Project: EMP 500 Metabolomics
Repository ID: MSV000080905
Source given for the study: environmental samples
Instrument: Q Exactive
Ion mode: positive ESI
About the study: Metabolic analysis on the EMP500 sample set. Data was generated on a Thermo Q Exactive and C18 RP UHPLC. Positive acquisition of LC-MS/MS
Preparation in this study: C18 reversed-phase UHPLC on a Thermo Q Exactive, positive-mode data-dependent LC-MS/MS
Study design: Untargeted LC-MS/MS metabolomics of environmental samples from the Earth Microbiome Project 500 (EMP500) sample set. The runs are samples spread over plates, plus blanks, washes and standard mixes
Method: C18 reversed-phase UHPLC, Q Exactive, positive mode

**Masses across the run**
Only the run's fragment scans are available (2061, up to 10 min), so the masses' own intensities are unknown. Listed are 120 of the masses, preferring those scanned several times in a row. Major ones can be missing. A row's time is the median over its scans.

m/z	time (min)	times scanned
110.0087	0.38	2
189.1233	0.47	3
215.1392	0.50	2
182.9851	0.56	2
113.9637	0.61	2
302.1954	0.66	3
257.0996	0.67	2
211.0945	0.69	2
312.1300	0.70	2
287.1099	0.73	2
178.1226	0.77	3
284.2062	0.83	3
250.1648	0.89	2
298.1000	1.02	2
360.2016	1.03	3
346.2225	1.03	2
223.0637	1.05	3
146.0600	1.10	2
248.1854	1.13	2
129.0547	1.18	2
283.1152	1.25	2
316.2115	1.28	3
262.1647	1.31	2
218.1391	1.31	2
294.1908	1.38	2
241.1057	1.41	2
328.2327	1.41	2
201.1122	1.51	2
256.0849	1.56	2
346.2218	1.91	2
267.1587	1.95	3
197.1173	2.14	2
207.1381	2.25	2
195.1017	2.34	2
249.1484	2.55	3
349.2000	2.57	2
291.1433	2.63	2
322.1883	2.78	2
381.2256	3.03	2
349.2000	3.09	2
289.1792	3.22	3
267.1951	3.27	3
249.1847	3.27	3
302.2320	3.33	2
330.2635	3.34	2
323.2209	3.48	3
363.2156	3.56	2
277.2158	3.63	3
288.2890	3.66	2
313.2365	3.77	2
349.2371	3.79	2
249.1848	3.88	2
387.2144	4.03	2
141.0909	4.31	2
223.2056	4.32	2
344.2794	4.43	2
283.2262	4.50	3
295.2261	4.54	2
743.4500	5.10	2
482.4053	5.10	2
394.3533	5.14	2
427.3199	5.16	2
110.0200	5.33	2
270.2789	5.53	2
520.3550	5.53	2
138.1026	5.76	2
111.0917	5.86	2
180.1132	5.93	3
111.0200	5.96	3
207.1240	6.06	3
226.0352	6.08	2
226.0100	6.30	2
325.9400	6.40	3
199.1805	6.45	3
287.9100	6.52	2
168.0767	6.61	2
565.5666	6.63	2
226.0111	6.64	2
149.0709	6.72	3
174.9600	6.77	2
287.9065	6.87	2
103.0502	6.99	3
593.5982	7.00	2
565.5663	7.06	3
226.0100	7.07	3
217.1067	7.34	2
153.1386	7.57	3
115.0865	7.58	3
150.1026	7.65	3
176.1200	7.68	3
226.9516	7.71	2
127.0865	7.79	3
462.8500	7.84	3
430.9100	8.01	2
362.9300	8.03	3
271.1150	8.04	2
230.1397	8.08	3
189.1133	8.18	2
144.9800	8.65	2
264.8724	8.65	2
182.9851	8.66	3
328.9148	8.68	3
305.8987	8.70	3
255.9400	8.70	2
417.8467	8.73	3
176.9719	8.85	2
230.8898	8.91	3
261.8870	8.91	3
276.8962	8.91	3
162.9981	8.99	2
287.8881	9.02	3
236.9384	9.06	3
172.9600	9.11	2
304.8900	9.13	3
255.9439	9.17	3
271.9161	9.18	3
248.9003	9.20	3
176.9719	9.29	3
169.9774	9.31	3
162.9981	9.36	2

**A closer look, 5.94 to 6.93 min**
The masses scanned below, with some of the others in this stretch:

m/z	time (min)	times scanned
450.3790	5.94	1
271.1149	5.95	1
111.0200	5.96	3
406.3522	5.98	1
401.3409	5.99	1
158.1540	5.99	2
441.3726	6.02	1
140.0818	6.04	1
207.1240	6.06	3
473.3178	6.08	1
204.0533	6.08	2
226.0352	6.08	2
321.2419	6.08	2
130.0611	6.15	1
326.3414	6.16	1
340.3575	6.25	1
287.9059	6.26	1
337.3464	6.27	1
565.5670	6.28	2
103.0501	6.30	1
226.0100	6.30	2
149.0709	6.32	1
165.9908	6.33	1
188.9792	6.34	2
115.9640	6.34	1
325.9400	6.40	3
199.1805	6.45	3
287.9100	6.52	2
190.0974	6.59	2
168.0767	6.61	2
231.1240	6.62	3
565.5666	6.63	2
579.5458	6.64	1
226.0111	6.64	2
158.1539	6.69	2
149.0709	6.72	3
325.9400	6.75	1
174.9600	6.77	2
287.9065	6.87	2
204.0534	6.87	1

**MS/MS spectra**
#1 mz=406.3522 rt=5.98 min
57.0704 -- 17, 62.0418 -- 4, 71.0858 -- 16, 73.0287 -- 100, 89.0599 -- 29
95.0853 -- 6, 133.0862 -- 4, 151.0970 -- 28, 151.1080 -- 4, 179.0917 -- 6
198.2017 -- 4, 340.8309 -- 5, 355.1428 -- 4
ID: Likely formula C22H44O5 ([M+NH4]+, ion C22H48NO5+).
Chance of each structure for C22H44O5 [M+NH4]+: CCCCCCCCCCCCCCCOCCOCCOCCOC=O (in silico), p=16%; not listed, p=84%
Fragment ions: 57.0704 C4H9+; 71.0858 C5H11+; 73.0287 C3H5O2+; 95.0853 C7H11+; 151.0970 C6H15O4+; 179.0917 C7H15O5+

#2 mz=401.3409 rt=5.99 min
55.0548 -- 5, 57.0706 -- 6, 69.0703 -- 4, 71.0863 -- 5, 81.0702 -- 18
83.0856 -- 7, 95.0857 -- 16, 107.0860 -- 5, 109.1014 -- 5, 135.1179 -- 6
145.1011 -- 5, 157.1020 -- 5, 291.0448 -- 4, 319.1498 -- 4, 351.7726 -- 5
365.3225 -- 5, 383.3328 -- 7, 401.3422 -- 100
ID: Composition C27H45O2+; not identified further. Class: Steroids and steroid derivatives.
Fragment ions: 55.0548 C4H7+; 57.0706 C4H9+; 69.0703 C5H9+; 71.0863 C5H11+; 81.0702 C6H9+; 83.0856 C6H11+; 95.0857 C7H11+; 107.0860 C8H11+; 109.1014 C8H13+; 135.1179 C10H15+; 145.1011 C11H13+; 157.1020 C12H13+; 365.3225 C27H41+ loss of 2 H2O; 383.3328 C27H43O+ loss of H2O; 401.3422 C27H45O2+ (precursor)

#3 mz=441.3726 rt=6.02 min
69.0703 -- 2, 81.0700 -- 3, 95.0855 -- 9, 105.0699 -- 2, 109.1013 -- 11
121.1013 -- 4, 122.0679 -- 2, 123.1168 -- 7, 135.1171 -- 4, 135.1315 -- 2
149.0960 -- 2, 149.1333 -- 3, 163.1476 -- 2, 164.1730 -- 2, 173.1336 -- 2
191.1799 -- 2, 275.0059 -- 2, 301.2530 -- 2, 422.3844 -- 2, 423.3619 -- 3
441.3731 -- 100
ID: Composition C30H49O2+; not identified further. Class: Prenol lipids.
Fragment ions: 69.0703 C5H9+; 81.0700 C6H9+; 95.0855 C7H11+; 105.0699 C8H9+; 109.1013 C8H13+; 123.1168 C9H15+; 135.1171 C10H15+; 149.0960 C10H13O+; 149.1333 C11H17+; 163.1476 C12H19+; 173.1336 C13H17+; 191.1799 C14H23+; 301.2530 C21H33O+; 423.3619 C30H47O+ loss of H2O; 441.3731 C30H49O2+ (precursor)

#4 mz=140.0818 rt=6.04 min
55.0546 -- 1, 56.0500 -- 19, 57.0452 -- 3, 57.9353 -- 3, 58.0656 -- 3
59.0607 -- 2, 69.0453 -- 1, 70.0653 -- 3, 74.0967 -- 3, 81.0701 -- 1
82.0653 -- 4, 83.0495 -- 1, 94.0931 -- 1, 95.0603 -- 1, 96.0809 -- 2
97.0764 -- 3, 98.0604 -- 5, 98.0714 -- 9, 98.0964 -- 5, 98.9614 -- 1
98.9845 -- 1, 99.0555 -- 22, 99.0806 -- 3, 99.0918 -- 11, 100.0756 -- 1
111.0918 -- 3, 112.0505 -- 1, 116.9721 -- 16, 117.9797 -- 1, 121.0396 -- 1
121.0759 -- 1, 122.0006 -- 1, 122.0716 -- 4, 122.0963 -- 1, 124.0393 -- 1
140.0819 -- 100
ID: Composition C6H10N3O+; not identified further.
Fragment ions: 55.0546 C4H7+ loss of C2H3N3O; 56.0500 C3H6N+ loss of C3H4N2O; 57.0452 C2H5N2+ loss of C4H5NO; 58.0656 C3H8N+ loss of C3H2N2O; 59.0607 C2H7N2+ loss of C4H3NO; 69.0453 C3H5N2+ loss of C3H5NO; 70.0653 C4H8N+ loss of C2H2N2O; 82.0653 C5H8N+ loss of CH2N2O; 83.0495 C5H7O+ loss of CH3N3; 95.0603 C5H7N2+ loss of CH3NO; 97.0764 C5H9N2+ loss of HNCO; 98.0604 C5H8NO+ loss of CH2N2; 98.0714 C4H8N3+ loss of C2H2O; 99.0555 C4H7N2O+ loss of C2H3N; 100.0756 C5H10NO+ loss of CN2; 112.0505 C4H6N3O+ loss of C2H4; 122.0716 C6H8N3+ loss of H2O; 140.0819 C6H10N3O+ (precursor)

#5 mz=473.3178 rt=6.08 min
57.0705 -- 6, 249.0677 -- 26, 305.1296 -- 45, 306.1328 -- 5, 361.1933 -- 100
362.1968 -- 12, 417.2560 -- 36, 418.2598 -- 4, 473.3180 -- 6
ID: Likely formula C29H45O3P ([M+H]+, ion C29H46O3P+). Class: Benzene and substituted derivatives.
Chance of each structure for C29H45O3P [M+H]+: CC(C)(C)c1ccc(OP(C)(=O)Oc2ccc(C(C)(C)C)cc2C(C)(C)C)c(C(C)(C)C)c1, p=25%; bis(2,4-ditert-butylphenyl) methyl phosphite, COP(Oc1ccc(C(C)(C)C)cc1C(C)(C)C)Oc1ccc(C(C)(C)C)cc1C(C)(C)C, p=14%; Cc1cc(C(C)(C)C)c(OP(O)Oc2ccc(C(C)(C)C)cc2C(C)(C)C)c(C(C)(C)C)c1, p=11%; not listed, p=50%
Fragment ions: 57.0705 C4H9+; 249.0677 C13H14O3P+; 305.1296 C17H22O3P+; 361.1933 C21H30O3P+; 417.2560 C25H38O3P+ loss of C4H8; 473.3180 C29H46O3P+ (precursor)

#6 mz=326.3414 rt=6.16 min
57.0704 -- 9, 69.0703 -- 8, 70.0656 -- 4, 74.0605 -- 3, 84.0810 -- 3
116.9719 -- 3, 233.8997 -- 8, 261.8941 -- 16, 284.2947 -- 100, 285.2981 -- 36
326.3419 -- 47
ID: Composition C21H44NO+; not identified further.
Fragment ions: 57.0704 C4H9+; 69.0703 C5H9+; 284.2947 C18H38NO+ loss of C3H6; 326.3419 C21H44NO+ (precursor)

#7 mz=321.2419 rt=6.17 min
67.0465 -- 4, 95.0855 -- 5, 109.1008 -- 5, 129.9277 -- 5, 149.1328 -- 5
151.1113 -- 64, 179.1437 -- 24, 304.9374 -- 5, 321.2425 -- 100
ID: Composition C20H33O3+; not identified further.
Fragment ions: 95.0855 C7H11+; 109.1008 C8H13+; 149.1328 C11H17+; 151.1113 C10H15O+; 179.1437 C12H19O+; 321.2425 C20H33O3+ (precursor)

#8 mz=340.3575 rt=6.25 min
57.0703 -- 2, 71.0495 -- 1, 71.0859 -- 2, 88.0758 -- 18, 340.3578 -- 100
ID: Likely formula C22H45NO ([M+H]+, ion C22H46NO+).
Chance of each structure for C22H45NO [M+H]+: N-octadecylbutanamide, CCCCCCCCCCCCCCCCCCNC(=O)CCC, p=47%; 2-methyl-N-octadecylpropanamide, CCCCCCCCCCCCCCCCCCNC(=O)C(C)C, p=4%; not listed, p=49%
Fragment ions: 57.0703 C4H9+; 71.0495 C4H7O+; 71.0859 C5H11+; 88.0758 C4H10NO+; 340.3578 C22H46NO+ (precursor)

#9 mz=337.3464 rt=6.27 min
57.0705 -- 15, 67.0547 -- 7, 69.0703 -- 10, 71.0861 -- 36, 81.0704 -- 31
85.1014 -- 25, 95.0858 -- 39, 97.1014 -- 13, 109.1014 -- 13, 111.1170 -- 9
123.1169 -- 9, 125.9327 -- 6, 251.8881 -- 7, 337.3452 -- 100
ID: Composition C23H45O+; not identified further.
Fragment ions: 57.0705 C4H9+; 67.0547 C5H7+; 69.0703 C5H9+; 71.0861 C5H11+; 81.0704 C6H9+; 85.1014 C6H13+; 95.0858 C7H11+; 97.1014 C7H13+; 109.1014 C8H13+; 111.1170 C8H15+; 123.1169 C9H15+; 337.3452 C23H45O+ (precursor)

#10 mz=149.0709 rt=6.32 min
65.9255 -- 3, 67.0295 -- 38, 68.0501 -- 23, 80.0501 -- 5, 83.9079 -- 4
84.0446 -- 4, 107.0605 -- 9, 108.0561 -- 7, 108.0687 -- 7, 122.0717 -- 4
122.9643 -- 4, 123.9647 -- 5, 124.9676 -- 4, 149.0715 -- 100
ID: Tentative composition C8H9N2O+.
Fragment ions: 67.0295 C3H3N2+ loss of C5H6O; 68.0501 C4H6N+ loss of C4H3NO; 80.0501 C5H6N+ loss of C3H3NO; 84.0446 C4H6NO+ loss of C4H3N; 107.0605 C6H7N2+ loss of C2H2O; 108.0561 C7H8O+•; 108.0687 C6H8N2+•; 149.0715 C8H9N2O+ (precursor)

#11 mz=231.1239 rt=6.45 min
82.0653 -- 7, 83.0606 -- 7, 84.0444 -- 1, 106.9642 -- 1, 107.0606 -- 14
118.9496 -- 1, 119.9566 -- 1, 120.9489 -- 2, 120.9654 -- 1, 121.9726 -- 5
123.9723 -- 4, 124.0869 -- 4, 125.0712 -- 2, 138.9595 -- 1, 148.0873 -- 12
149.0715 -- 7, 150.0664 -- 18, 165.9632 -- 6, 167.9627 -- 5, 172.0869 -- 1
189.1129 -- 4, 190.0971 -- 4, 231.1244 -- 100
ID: Likely formula C12H14N4O ([M+H]+, ion C12H15N4O+).
Chance of each structure for C12H14N4O [M+H]+: Cc1cc(-n2c(C)nc(C)cc2=O)nc(C)n1 (in silico), p=6%; Cc1cc(N2N=C(C3CC3)CC2=O)nc(C)n1, p=4%; not listed, p=90%
Fragment ions: 82.0653 C5H8N+; 83.0606 C4H7N2+; 84.0444 C4H6NO+; 107.0606 C6H7N2+; 124.0869 C6H10N3+; 125.0712 C6H9N2O+; 148.0873 C8H10N3+ loss of C4H5NO; 149.0715 C8H9N2O+ loss of C4H6N2; 150.0664 C7H8N3O+ loss of C5H7N; 172.0869 C10H10N3+ loss of C2H5NO; 189.1129 C10H13N4+ loss of C2H2O; 190.0971 C10H12N3O+ loss of C2H3N; 231.1244 C12H15N4O+ (precursor)

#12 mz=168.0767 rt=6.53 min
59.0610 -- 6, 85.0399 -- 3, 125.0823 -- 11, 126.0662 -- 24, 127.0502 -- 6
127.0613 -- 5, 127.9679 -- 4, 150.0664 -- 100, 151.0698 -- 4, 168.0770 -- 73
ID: Likely formula C7H9N3O2 ([M+H]+, ion C7H10N3O2+).
Chance of each structure for C7H9N3O2 [M+H]+: N-(6-methoxypyrimidin-4-yl)acetamide, COc1cc(NC(C)=O)ncn1, p=6%; CC(=O)c1c(N)nc(C)[nH]c1=O (in silico), p=4%; N-(2-methyl-6-oxo-1H-pyrimidin-4-yl)acetamide, CC(=O)Nc1cc(=O)[nH]c(C)n1 (in silico), p=3%; not listed, p=87%
Fragment ions: 59.0610 C2H7N2+; 126.0662 C5H8N3O+ loss of C2H2O; 127.0502 C5H7N2O2+ loss of C2H3N; 150.0664 C7H8N3O+ loss of H2O; 168.0770 C7H10N3O2+ (precursor)

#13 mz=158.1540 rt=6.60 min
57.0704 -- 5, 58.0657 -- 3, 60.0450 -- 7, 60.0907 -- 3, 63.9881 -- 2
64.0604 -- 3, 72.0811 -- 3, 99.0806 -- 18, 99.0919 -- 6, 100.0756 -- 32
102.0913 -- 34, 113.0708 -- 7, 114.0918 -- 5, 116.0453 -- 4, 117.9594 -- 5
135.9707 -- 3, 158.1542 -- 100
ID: Likely formula C9H19NO ([M+H]+, ion C9H20NO+).
Chance of each structure for C9H19NO [M+H]+: N,N-dibutylformamide, CCCCN(C=O)CCCC, p=8%; N-heptylacetamide, CCCCCCCNC(C)=O, p=5%; 3-methyl-N-propylpentanamide, CCCNC(=O)CC(C)CC, p=5%; not listed, p=82%
Fragment ions: 57.0704 C4H9+; 58.0657 C3H8N+; 60.0450 C2H6NO+ loss of C7H14; 72.0811 C4H10N+ loss of C5H10O; 99.0806 C6H11O+ loss of C3H9N; 100.0756 C5H10NO+ loss of C4H10; 102.0913 C5H12NO+ loss of C4H8; 114.0918 C6H12NO+ loss of C3H8; 158.1542 C9H20NO+ (precursor)

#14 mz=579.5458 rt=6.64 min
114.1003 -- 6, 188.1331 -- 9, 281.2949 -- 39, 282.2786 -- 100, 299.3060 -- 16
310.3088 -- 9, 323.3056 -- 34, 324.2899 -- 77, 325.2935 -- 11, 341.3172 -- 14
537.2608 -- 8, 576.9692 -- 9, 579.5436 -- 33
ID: Likely formula C36H70N2O3 ([M+H]+, ion C36H71N2O3+). Class: Fatty Acyls.
Chance of each structure for C36H70N2O3 [M+H]+: CCCCCCCCCCCCCCCC(=O)NCCN(C(C)=O)C(=O)CCCCCCCCCCCCCCC (in silico), p=22%; not listed, p=78%
Fragment ions: 281.2949 C18H37N2+; 282.2786 C18H36NO+; 299.3060 C18H39N2O+; 310.3088 C20H40NO+; 323.3056 C20H39N2O+; 324.2899 C20H38NO2+; 341.3172 C20H41N2O2+; 579.5436 C36H71N2O3+ (precursor)

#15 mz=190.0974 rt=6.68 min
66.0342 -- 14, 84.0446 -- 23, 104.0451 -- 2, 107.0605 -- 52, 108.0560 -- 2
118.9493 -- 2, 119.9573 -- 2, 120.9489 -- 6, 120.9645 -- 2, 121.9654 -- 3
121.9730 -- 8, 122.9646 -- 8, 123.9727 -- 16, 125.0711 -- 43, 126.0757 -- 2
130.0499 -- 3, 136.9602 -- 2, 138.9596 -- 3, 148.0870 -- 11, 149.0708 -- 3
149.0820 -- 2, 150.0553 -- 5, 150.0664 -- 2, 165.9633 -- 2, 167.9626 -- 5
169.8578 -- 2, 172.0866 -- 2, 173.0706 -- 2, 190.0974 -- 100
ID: Likely formula C10H11N3O ([M+H]+, ion C10H12N3O+).
Chance of each structure for C10H11N3O [M+H]+: Cc1cc(C)n2c(=O)cc(C)nc2n1 (in silico), p=20%; not listed, p=80%
Fragment ions: 66.0342 C4H4N+; 84.0446 C4H6NO+; 107.0605 C6H7N2+ loss of C4H5NO; 125.0711 C6H9N2O+ loss of C4H3N; 148.0870 C8H10N3+ loss of C2H2O; 149.0708 C8H9N2O+ loss of C2H3N; 190.0974 C10H12N3O+ (precursor)

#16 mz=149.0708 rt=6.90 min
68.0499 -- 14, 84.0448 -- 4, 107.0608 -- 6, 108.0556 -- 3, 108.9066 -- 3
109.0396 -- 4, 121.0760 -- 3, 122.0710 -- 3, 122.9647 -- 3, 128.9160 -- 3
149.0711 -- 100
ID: Composition C8H9N2O+; not identified further.
Fragment ions: 68.0499 C4H6N+ loss of C4H3NO; 84.0448 C4H6NO+ loss of C4H3N; 107.0608 C6H7N2+ loss of C2H2O; 109.0396 C5H5N2O+ loss of C3H4; 121.0760 C7H9N2+ loss of CO; 149.0711 C8H9N2O+ (precursor)

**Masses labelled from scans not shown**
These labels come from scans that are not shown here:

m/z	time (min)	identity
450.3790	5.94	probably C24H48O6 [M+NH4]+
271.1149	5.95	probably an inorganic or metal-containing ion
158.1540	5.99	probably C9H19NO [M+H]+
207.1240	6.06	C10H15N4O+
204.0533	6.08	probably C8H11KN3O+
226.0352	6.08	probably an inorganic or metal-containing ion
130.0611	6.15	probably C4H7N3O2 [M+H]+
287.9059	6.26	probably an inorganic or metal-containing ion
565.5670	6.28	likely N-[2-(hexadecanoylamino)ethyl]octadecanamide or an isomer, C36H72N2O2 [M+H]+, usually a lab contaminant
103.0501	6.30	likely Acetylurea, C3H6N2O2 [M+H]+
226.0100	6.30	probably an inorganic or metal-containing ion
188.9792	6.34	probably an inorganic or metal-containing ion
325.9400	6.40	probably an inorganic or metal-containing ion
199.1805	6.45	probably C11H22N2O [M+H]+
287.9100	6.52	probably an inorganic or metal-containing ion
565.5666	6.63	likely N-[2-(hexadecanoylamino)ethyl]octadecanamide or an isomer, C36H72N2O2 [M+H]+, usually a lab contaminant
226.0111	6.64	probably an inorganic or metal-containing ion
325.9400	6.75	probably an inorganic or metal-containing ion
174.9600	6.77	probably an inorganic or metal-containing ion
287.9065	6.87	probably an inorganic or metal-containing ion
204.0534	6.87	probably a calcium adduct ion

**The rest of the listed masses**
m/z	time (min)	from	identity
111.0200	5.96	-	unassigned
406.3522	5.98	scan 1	probably C22H44O5 [M+NH4]+
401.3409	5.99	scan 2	C27H45O2+
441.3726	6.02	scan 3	C30H49O2+
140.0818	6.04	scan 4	C6H10N3O+
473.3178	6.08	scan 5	probably C29H45O3P [M+H]+
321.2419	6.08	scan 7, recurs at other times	C20H33O3+ (perhaps background, or a peak's tail)
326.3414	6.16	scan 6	C21H44NO+
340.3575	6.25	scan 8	probably C22H45NO [M+H]+
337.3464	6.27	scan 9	C23H45O+
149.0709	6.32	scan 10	tentatively C8H9N2O+
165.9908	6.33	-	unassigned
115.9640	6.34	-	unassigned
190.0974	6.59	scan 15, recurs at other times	probably C10H11N3O [M+H]+ (perhaps background, or a peak's tail)
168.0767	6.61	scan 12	probably C7H9N3O2 [M+H]+
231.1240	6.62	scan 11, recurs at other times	probably C12H14N4O [M+H]+ (perhaps background, or a peak's tail)
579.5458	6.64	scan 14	probably C36H70N2O3 [M+H]+
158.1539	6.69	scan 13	probably C9H19NO [M+H]+
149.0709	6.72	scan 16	C8H9N2O+